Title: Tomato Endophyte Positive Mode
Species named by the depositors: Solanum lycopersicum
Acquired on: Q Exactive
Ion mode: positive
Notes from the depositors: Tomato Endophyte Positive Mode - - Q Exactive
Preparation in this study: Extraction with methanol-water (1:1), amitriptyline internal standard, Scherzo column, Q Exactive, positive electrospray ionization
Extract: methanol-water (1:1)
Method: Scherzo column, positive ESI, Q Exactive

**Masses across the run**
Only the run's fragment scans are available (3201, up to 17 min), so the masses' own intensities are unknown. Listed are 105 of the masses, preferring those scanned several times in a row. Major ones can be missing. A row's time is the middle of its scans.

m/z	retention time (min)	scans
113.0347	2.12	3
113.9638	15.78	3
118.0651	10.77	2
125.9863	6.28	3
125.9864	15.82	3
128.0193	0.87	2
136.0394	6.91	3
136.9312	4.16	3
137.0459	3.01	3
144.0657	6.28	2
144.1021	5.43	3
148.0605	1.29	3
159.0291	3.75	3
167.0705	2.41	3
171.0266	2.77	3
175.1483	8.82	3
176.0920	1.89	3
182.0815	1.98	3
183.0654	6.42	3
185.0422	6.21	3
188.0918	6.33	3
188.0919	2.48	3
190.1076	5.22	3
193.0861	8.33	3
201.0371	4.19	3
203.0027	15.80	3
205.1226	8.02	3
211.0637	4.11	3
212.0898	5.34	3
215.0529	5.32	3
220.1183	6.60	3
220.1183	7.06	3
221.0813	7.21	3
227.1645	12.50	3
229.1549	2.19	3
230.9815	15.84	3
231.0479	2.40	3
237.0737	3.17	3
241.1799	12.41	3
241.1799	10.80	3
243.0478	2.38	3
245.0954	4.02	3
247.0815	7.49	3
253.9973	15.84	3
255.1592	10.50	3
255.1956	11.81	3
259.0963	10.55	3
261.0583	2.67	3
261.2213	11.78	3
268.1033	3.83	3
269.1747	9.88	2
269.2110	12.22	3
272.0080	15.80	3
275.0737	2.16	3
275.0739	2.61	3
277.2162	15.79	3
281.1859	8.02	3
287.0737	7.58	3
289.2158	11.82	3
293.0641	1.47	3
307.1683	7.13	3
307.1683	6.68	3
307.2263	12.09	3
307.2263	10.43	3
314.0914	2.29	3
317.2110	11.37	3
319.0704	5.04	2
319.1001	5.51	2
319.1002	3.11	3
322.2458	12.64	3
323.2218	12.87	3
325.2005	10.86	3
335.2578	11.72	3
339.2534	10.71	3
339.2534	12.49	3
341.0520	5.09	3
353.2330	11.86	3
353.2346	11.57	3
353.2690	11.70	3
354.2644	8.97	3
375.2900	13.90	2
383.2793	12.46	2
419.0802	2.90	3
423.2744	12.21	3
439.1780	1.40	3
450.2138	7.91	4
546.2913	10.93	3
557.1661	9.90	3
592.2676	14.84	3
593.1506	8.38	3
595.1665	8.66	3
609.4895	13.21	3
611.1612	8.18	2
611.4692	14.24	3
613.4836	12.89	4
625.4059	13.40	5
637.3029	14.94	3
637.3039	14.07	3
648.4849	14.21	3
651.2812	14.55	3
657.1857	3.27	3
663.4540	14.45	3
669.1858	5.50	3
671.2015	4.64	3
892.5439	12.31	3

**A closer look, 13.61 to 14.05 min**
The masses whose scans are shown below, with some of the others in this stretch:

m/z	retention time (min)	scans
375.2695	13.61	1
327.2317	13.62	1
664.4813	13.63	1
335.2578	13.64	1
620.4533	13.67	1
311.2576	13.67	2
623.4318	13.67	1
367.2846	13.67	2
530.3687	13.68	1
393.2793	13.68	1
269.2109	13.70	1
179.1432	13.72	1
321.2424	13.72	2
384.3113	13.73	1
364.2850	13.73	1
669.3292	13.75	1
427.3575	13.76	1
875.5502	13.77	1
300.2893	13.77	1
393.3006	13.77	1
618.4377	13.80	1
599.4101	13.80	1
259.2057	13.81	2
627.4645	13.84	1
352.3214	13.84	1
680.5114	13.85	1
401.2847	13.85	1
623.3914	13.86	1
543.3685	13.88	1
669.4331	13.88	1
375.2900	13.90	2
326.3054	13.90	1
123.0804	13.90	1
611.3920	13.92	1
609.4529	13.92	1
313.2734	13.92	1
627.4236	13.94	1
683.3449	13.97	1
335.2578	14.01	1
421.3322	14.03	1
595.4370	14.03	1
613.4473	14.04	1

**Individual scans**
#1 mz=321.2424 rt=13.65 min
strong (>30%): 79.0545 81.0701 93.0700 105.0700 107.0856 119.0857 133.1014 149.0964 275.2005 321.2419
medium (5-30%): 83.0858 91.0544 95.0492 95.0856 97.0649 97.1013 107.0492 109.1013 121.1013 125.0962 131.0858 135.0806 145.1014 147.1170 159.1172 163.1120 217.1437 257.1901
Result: The ion is C20H33O3+.
Peak assignments: 79.0545 C6H7+; 81.0701 C6H9+; 83.0858 C6H11+; 91.0544 C7H7+; 93.0700 C7H9+; 95.0492 C6H7O+; 95.0856 C7H11+; 97.0649 C6H9O+; 97.1013 C7H13+; 105.0700 C8H9+; 107.0492 C7H7O+; 107.0856 C8H11+; 109.1013 C8H13+; 119.0857 C9H11+; 125.0962 C8H13O+; 131.0858 C10H11+; 133.1014 C10H13+; 135.0806 C9H11O+; 145.1014 C11H13+; 147.1170 C11H15+; 149.0964 C10H13O+; 159.1172 C12H15+; 163.1120 C11H15O+; 257.1901 C18H25O+; 275.2005 C18H27O2+ (C2H6O lost); 321.2419 C20H33O3+ precursor

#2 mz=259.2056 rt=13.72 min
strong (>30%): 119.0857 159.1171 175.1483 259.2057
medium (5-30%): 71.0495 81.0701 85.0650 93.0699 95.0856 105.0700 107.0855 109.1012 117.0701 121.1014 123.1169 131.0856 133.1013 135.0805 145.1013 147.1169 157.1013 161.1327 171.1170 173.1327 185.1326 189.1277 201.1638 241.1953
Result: The ion is C18H27O+. Likely class: Prenol lipids.
Peak assignments: 71.0495 C4H7O+; 81.0701 C6H9+; 85.0650 C5H9O+; 93.0699 C7H9+; 95.0856 C7H11+; 105.0700 C8H9+; 107.0855 C8H11+; 109.1012 C8H13+; 117.0701 C9H9+; 119.0857 C9H11+; 123.1169 C9H15+; 131.0856 C10H11+; 133.1013 C10H13+; 135.0805 C9H11O+; 145.1013 C11H13+; 147.1169 C11H15+; 157.1013 C12H13+; 159.1171 C12H15+; 161.1327 C12H17+ (C6H10O lost); 171.1170 C13H15+ (C5H12O lost); 173.1327 C13H17+ (C5H10O lost); 175.1483 C13H19+ (C5H8O lost); 185.1326 C14H17+ (C4H10O lost); 189.1277 C13H17O+ (C5H10 lost); 201.1638 C15H21+ (C3H6O lost); 241.1953 C18H25+ (H2O lost); 259.2057 C18H27O+ precursor

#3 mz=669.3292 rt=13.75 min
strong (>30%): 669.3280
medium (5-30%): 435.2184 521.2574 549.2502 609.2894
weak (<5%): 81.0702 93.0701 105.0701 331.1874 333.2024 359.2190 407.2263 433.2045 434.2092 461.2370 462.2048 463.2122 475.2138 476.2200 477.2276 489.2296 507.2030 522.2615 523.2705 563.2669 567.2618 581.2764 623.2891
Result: Precursor loses C2H6O to 623.2891. Small ions: 81.0702 C6H9+.

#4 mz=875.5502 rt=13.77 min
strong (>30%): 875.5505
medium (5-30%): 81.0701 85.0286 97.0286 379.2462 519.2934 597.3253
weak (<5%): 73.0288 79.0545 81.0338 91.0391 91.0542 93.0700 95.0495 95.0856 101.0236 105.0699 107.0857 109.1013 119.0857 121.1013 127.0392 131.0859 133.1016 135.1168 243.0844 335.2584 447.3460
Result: Likely formula C47H80O13 ([M+Na]+, ion C47H80NaO13+).
Peak assignments: 73.0288 C3H5O2+; 79.0545 C6H7+; 81.0338 C5H5O+; 81.0701 C6H9+; 85.0286 C4H5O2+; 91.0391 C3H7O3+; 91.0542 C7H7+; 93.0700 C7H9+; 95.0495 C6H7O+; 95.0856 C7H11+; 97.0286 C5H5O2+; 101.0236 C4H5O3+; 105.0699 C8H9+; 107.0857 C8H11+; 109.1013 C8H13+; 119.0857 C9H11+; 127.0392 C6H7O3+; 131.0859 C10H11+; 133.1016 C10H13+; 135.1168 C10H15+; 243.0844 C9H16NaO6+; 335.2584 C21H35O3+; 379.2462 C20H36NaO5+; 519.2934 C27H44NaO8+; 875.5505 C47H80NaO13+ precursor

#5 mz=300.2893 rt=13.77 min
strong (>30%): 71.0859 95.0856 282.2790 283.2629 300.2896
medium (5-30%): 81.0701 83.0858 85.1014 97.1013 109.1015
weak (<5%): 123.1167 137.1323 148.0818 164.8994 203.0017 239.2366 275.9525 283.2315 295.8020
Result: Likely Palmitoylethanolamide, CCCCCCCCCCCCCCCC(=O)NCCO or a close isomer (C18H37NO2, [M+H]+).
Peak assignments: 71.0859 C5H11+; 81.0701 C6H9+; 83.0858 C6H11+; 85.1014 C6H13+; 95.0856 C7H11+; 97.1013 C7H13+; 109.1015 C8H13+; 282.2790 C18H36NO+ (H2O lost); 283.2629 C18H35O2+ (NH3 lost); 300.2896 C18H38NO2+ precursor

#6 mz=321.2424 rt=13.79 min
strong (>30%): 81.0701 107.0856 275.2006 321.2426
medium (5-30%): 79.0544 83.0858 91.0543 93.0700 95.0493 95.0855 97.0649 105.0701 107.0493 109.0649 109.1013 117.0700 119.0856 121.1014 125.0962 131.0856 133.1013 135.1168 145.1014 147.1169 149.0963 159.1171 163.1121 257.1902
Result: The ion is C20H33O3+.
Peak assignments: 79.0544 C6H7+; 81.0701 C6H9+; 83.0858 C6H11+; 91.0543 C7H7+; 93.0700 C7H9+; 95.0493 C6H7O+; 95.0855 C7H11+; 97.0649 C6H9O+; 105.0701 C8H9+; 107.0493 C7H7O+; 107.0856 C8H11+; 109.0649 C7H9O+; 109.1013 C8H13+; 117.0700 C9H9+; 119.0856 C9H11+; 125.0962 C8H13O+; 131.0856 C10H11+; 133.1013 C10H13+; 135.1168 C10H15+; 145.1014 C11H13+; 147.1169 C11H15+; 149.0963 C10H13O+; 159.1171 C12H15+; 163.1121 C11H15O+; 257.1902 C18H25O+; 275.2006 C18H27O2+ (C2H6O lost); 321.2426 C20H33O3+ precursor

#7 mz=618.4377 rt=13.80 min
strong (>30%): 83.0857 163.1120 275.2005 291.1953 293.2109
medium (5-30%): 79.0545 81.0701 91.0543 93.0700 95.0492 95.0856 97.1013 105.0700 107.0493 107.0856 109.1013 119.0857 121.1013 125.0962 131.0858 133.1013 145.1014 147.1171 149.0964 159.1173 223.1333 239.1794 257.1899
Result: Likely formula C36H56O7 ([M+NH4]+, ion C36H60NO7+).
Peak assignments: 79.0545 C6H7+; 81.0701 C6H9+; 83.0857 C6H11+; 91.0543 C7H7+; 93.0700 C7H9+; 95.0492 C6H7O+; 95.0856 C7H11+; 97.1013 C7H13+; 105.0700 C8H9+; 107.0493 C7H7O+; 107.0856 C8H11+; 109.1013 C8H13+; 119.0857 C9H11+; 125.0962 C8H13O+; 131.0858 C10H11+; 133.1013 C10H13+; 145.1014 C11H13+; 147.1171 C11H15+; 149.0964 C10H13O+; 159.1173 C12H15+; 163.1120 C11H15O+; 223.1333 C13H19O3+; 239.1794 C18H23+; 257.1899 C18H25O+; 275.2005 C18H27O2+; 291.1953 C18H27O3+; 293.2109 C18H29O3+

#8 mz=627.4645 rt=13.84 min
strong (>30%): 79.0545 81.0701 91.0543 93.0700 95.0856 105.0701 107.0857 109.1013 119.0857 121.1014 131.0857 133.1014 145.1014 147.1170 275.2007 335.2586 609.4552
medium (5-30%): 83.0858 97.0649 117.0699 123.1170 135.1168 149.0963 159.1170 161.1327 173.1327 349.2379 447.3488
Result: Best ion formula, uncertain: C39H63O6+.
Peak assignments: 79.0545 C6H7+; 81.0701 C6H9+; 83.0858 C6H11+; 91.0543 C7H7+; 93.0700 C7H9+; 95.0856 C7H11+; 97.0649 C6H9O+; 105.0701 C8H9+; 107.0857 C8H11+; 109.1013 C8H13+; 117.0699 C9H9+; 119.0857 C9H11+; 123.1170 C9H15+; 131.0857 C10H11+; 133.1014 C10H13+; 135.1168 C10H15+; 145.1014 C11H13+; 147.1170 C11H15+; 149.0963 C10H13O+; 159.1170 C12H15+; 161.1327 C12H17+; 173.1327 C13H17+; 275.2007 C18H27O2+; 335.2586 C21H35O3+; 349.2379 C21H33O4+; 447.3488 C28H47O4+

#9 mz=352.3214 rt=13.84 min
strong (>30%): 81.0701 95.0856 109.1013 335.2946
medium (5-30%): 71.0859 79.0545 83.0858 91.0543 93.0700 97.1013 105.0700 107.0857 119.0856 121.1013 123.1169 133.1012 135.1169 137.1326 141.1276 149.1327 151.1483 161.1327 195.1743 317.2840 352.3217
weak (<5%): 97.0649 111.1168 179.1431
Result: Tentatively the lipid FA 22:3 (C22H38O2, [M+NH4]+).
Peak assignments: 71.0859 C5H11+; 79.0545 C6H7+; 81.0701 C6H9+; 83.0858 C6H11+; 91.0543 C7H7+; 93.0700 C7H9+; 95.0856 C7H11+; 97.0649 C6H9O+; 97.1013 C7H13+; 105.0700 C8H9+; 107.0857 C8H11+; 109.1013 C8H13+; 111.1168 C8H15+; 119.0856 C9H11+; 123.1169 C9H15+; 133.1012 C10H13+; 135.1169 C10H15+; 137.1326 C10H17+; 141.1276 C9H17O+; 149.1327 C11H17+; 151.1483 C11H19+; 161.1327 C12H17+; 179.1431 C12H19O+; 195.1743 C13H23O+; 317.2840 C22H37O+ (H2O + NH3 lost); 335.2946 C22H39O2+ (NH3 lost); 352.3217 C22H42NO2+ precursor

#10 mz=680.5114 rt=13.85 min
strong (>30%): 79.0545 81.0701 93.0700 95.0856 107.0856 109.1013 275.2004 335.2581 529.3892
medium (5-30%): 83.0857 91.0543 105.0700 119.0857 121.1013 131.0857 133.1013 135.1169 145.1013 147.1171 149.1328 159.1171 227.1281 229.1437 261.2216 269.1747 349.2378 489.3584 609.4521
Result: Best ion formula, uncertain: C39H70NO8+.
Peak assignments: 79.0545 C6H7+; 81.0701 C6H9+; 83.0857 C6H11+; 91.0543 C7H7+; 93.0700 C7H9+; 95.0856 C7H11+; 105.0700 C8H9+; 107.0856 C8H11+; 109.1013 C8H13+; 119.0857 C9H11+; 131.0857 C10H11+; 133.1013 C10H13+; 135.1169 C10H15+; 145.1013 C11H13+; 147.1171 C11H15+; 149.1328 C11H17+; 159.1171 C12H15+; 227.1281 C12H19O4+; 229.1437 C12H21O4+; 261.2216 C18H29O+; 269.1747 C15H25O4+; 275.2004 C18H27O2+; 335.2581 C21H35O3+; 349.2378 C21H33O4+; 489.3584 C30H49O5+; 609.4521 C39H61O5+

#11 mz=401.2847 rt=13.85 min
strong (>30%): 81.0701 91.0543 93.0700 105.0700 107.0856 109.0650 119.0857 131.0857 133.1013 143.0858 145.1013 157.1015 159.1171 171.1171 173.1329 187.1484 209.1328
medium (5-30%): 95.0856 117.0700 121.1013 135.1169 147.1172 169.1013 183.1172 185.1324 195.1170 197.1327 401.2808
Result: Tentative formulas, best first: C29H37O+, score 0.83. Under C29H37O+: fragments: 209.1328 C16H17+, 197.1327 C15H17+, 195.1170 C15H15+, 187.1484 C14H19+, 185.1324 C14H17+, 183.1172 C14H15+, 173.1329 C13H17+, 171.1171 C13H15+, 169.1013 C13H13+, 159.1171 C12H15+, 157.1015 C12H13+, 147.1172 C11H15+, 145.1013 C11H13+, 143.0858 C11H11+, 135.1169 C10H15+, 133.1013 C10H13+, 131.0857 C10H11+, 119.0857 C9H11+, 117.0700 C9H9+, 109.0650 C7H9O+, 107.0856 C8H11+, 105.0700 C8H9+, 95.0856 C7H11+, 93.0700 C7H9+, 91.0543 C7H7+, 81.0701 C6H9+.

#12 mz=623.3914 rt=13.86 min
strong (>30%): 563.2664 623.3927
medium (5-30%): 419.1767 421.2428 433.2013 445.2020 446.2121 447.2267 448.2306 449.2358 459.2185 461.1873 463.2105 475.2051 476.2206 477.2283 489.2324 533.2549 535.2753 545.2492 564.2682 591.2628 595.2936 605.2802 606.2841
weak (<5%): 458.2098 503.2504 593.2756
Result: Elutes with scan 7, and together they fit one molecule, C36H56O7, as [M+NH4]+ there and [M+Na]+ here. The ion is then C36H56NaO7+.

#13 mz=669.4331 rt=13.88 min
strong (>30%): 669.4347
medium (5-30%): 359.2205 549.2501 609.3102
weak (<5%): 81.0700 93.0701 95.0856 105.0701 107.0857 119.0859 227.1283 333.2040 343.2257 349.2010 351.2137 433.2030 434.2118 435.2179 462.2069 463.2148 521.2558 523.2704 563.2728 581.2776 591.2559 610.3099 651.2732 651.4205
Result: Small ions: 119.0859 C9H11+, 107.0857 C8H11+, 105.0701 C8H9+, 95.0856 C7H11+, 93.0701 C7H9+, 81.0700 C6H9+.

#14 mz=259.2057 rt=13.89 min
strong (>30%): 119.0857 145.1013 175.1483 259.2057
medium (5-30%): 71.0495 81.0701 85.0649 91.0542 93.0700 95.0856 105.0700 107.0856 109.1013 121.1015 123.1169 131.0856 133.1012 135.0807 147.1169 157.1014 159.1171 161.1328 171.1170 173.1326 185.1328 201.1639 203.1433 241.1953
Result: The ion is C18H27O+.
Peak assignments: 71.0495 C4H7O+; 81.0701 C6H9+; 85.0649 C5H9O+; 91.0542 C7H7+; 93.0700 C7H9+; 95.0856 C7H11+; 105.0700 C8H9+; 107.0856 C8H11+; 109.1013 C8H13+; 119.0857 C9H11+; 123.1169 C9H15+; 131.0856 C10H11+; 133.1012 C10H13+; 135.0807 C9H11O+; 145.1013 C11H13+; 147.1169 C11H15+; 157.1014 C12H13+; 159.1171 C12H15+; 161.1328 C12H17+ (C6H10O lost); 171.1170 C13H15+ (C5H12O lost); 173.1326 C13H17+ (C5H10O lost); 175.1483 C13H19+ (C5H8O lost); 185.1328 C14H17+ (C4H10O lost); 201.1639 C15H21+ (C3H6O lost); 203.1433 C14H19O+ (C4H8 lost); 241.1953 C18H25+ (H2O lost); 259.2057 C18H27O+ precursor

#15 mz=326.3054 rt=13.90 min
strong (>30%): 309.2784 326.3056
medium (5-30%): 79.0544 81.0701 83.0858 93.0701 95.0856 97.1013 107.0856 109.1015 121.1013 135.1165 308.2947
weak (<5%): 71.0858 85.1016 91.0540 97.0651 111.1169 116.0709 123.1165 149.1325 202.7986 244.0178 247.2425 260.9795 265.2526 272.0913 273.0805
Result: Tentatively the lipid NAE 18:1 (C20H39NO2, [M+H]+).
Peak assignments: 71.0858 C5H11+; 79.0544 C6H7+; 81.0701 C6H9+; 83.0858 C6H11+; 85.1016 C6H13+; 93.0701 C7H9+; 95.0856 C7H11+; 97.0651 C6H9O+; 97.1013 C7H13+; 107.0856 C8H11+; 109.1015 C8H13+; 111.1169 C8H15+; 123.1165 C9H15+; 135.1165 C10H15+; 149.1325 C11H17+; 247.2425 C18H31+; 265.2526 C18H33O+ (C2H7NO lost); 308.2947 C20H38NO+ (H2O lost); 309.2784 C20H37O2+ (NH3 lost); 326.3056 C20H40NO2+ precursor

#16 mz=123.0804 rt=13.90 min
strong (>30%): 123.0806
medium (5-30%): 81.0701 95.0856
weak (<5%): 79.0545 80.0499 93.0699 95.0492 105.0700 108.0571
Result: The ion is C8H11O+.
Peak assignments: 79.0545 C6H7+ (C2H4O lost); 81.0701 C6H9+ (C2H2O lost); 93.0699 C7H9+ (CH2O lost); 95.0492 C6H7O+ (C2H4 lost); 95.0856 C7H11+ (CO lost); 105.0700 C8H9+ (H2O lost); 123.0806 C8H11O+ precursor

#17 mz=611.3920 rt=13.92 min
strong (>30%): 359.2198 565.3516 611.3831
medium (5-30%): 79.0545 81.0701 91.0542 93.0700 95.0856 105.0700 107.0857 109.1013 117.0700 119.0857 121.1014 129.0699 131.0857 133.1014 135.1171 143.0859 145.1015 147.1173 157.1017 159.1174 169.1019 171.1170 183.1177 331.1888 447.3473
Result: Precursor loses C2H6O to 565.3516. Small ions: 171.1170 C13H15+, 169.1019 C13H13+, 159.1174 C12H15+, 157.1017 C12H13+, 147.1173 C11H15+, 145.1015 C11H13+, 143.0859 C11H11+, 135.1171 C10H15+, 133.1014 C10H13+, 131.0857 C10H11+, 129.0699 C10H9+, 119.0857 C9H11+, 117.0700 C9H9+, 109.1013 C8H13+, 107.0857 C8H11+, 105.0700 C8H9+, 95.0856 C7H11+, 93.0700 C7H9+, 91.0542 C7H7+, 81.0701 C6H9+, 79.0545 C6H7+. Tentative formulas, best first: C30H60O10P+, score 0.36; C32H55N2O9+, score 0.13; C35H56NaO7+, score 0.11.

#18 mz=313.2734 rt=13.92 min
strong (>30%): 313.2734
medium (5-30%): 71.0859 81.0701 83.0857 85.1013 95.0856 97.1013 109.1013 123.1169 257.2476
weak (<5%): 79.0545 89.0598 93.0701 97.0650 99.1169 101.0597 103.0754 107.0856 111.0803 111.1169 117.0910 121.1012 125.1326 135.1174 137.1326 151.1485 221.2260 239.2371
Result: Likely the lipid MG 16:0 (C19H38O4, [M+H-H2O]+).
Peak assignments: 71.0859 C5H11+; 81.0701 C6H9+; 83.0857 C6H11+; 85.1013 C6H13+; 93.0701 C7H9+; 95.0856 C7H11+; 97.1013 C7H13+; 103.0754 C5H11O2+; 109.1013 C8H13+; 111.1169 C8H15+; 117.0910 C6H13O2+; 123.1169 C9H15+; 137.1326 C10H17+; 239.2371 C16H31O+ (C3H6O2 lost); 257.2476 C16H33O2+ (C3H4O lost); 313.2734 C19H37O3+ precursor

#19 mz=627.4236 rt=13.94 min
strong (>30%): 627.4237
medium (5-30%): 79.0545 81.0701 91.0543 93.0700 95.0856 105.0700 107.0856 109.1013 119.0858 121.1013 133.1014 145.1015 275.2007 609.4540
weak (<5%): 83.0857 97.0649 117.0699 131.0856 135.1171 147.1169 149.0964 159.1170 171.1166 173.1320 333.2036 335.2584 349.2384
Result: Small ions: 173.1320 C13H17+, 171.1166 C13H15+, 159.1170 C12H15+, 149.0964 C10H13O+, 147.1169 C11H15+, 145.1015 C11H13+, 135.1171 C10H15+, 133.1014 C10H13+, 131.0856 C10H11+, 119.0858 C9H11+, 117.0699 C9H9+, 109.1013 C8H13+, 107.0856 C8H11+, 105.0700 C8H9+, 97.0649 C6H9O+, 95.0856 C7H11+, 93.0700 C7H9+, 91.0543 C7H7+, 83.0857 C6H11+, 81.0701 C6H9+, 79.0545 C6H7+. Tentative formulas, best first: C36H60NaO7+, score 0.16.

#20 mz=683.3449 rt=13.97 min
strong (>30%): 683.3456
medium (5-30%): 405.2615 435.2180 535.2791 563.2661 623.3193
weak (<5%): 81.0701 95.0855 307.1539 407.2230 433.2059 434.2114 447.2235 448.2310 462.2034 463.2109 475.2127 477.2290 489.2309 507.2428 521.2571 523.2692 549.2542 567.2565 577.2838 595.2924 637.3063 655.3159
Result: Small ions: 95.0855 C7H11+, 81.0701 C6H9+.

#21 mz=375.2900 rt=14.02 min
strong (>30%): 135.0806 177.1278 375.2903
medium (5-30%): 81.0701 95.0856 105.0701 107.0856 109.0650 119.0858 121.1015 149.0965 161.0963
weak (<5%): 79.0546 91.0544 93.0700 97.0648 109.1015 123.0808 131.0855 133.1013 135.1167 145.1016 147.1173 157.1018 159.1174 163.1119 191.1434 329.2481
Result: The ion is C24H39O3+.
Peak assignments: 79.0546 C6H7+; 81.0701 C6H9+; 91.0544 C7H7+; 93.0700 C7H9+; 95.0856 C7H11+; 97.0648 C6H9O+; 105.0701 C8H9+; 107.0856 C8H11+; 109.0650 C7H9O+; 109.1015 C8H13+; 119.0858 C9H11+; 123.0808 C8H11O+; 131.0855 C10H11+; 133.1013 C10H13+; 135.0806 C9H11O+; 135.1167 C10H15+; 145.1016 C11H13+; 149.0965 C10H13O+; 157.1018 C12H13+; 159.1174 C12H15+; 161.0963 C11H13O+; 163.1119 C11H15O+; 177.1278 C12H17O+; 191.1434 C13H19O+; 329.2481 C22H33O2+ (C2H6O lost); 375.2903 C24H39O3+ precursor

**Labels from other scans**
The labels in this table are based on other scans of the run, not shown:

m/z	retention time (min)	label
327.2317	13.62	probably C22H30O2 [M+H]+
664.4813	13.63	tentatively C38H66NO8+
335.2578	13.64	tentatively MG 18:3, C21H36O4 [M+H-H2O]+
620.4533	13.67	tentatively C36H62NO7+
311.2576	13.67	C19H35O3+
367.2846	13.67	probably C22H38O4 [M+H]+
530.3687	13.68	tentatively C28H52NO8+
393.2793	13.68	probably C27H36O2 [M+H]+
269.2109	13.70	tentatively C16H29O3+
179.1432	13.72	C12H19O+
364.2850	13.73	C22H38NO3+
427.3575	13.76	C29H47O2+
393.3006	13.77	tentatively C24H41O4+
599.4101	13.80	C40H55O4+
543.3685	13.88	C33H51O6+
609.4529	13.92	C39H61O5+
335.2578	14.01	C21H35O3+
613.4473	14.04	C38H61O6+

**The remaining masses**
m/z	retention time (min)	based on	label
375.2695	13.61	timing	probably [M+H-H2O]+ of the molecule that gives 393.2793 (C27H36O2)
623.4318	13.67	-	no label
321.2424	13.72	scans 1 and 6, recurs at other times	C20H33O3+ (perhaps background, or a peak's tail)
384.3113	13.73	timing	probably [M+NH4]+ of the molecule that gives 367.2846 (C22H38O4)
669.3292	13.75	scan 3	no label
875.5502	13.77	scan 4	probably C47H80O13 [M+Na]+
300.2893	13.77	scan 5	likely Palmitoylethanolamide or an isomer, C18H37NO2 [M+H]+
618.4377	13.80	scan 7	probably C36H56O7 [M+NH4]+
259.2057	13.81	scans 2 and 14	C18H27O+
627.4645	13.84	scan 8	tentatively C39H63O6+
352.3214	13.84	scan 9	tentatively FA 22:3, C22H38O2 [M+NH4]+
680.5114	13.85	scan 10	tentatively C39H70NO8+
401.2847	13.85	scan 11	no label
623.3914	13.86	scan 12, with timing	probably [M+Na]+ of the molecule that gives 618.4377 (C36H56O7)
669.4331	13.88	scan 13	no label
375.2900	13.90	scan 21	C24H39O3+
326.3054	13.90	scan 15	tentatively NAE 18:1, C20H39NO2 [M+H]+
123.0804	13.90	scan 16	C8H11O+
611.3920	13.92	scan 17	no label
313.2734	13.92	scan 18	likely MG 16:0, C19H38O4 [M+H-H2O]+
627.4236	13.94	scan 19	no label
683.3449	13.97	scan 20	no label
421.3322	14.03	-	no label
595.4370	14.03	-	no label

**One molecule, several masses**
- At 13.67 min, 2 masses probably come from one molecule, C22H38O4: 367.2846 [M+H]+ and 384.3113 [M+NH4]+.
- At 13.68 min, 2 masses probably come from one molecule, C27H36O2: 393.2793 [M+H]+ and 375.2695 [M+H-H2O]+.
- At 13.80 min, 2 masses probably come from one molecule, C36H56O7: 618.4377 [M+NH4]+ and 623.3914 [M+Na]+.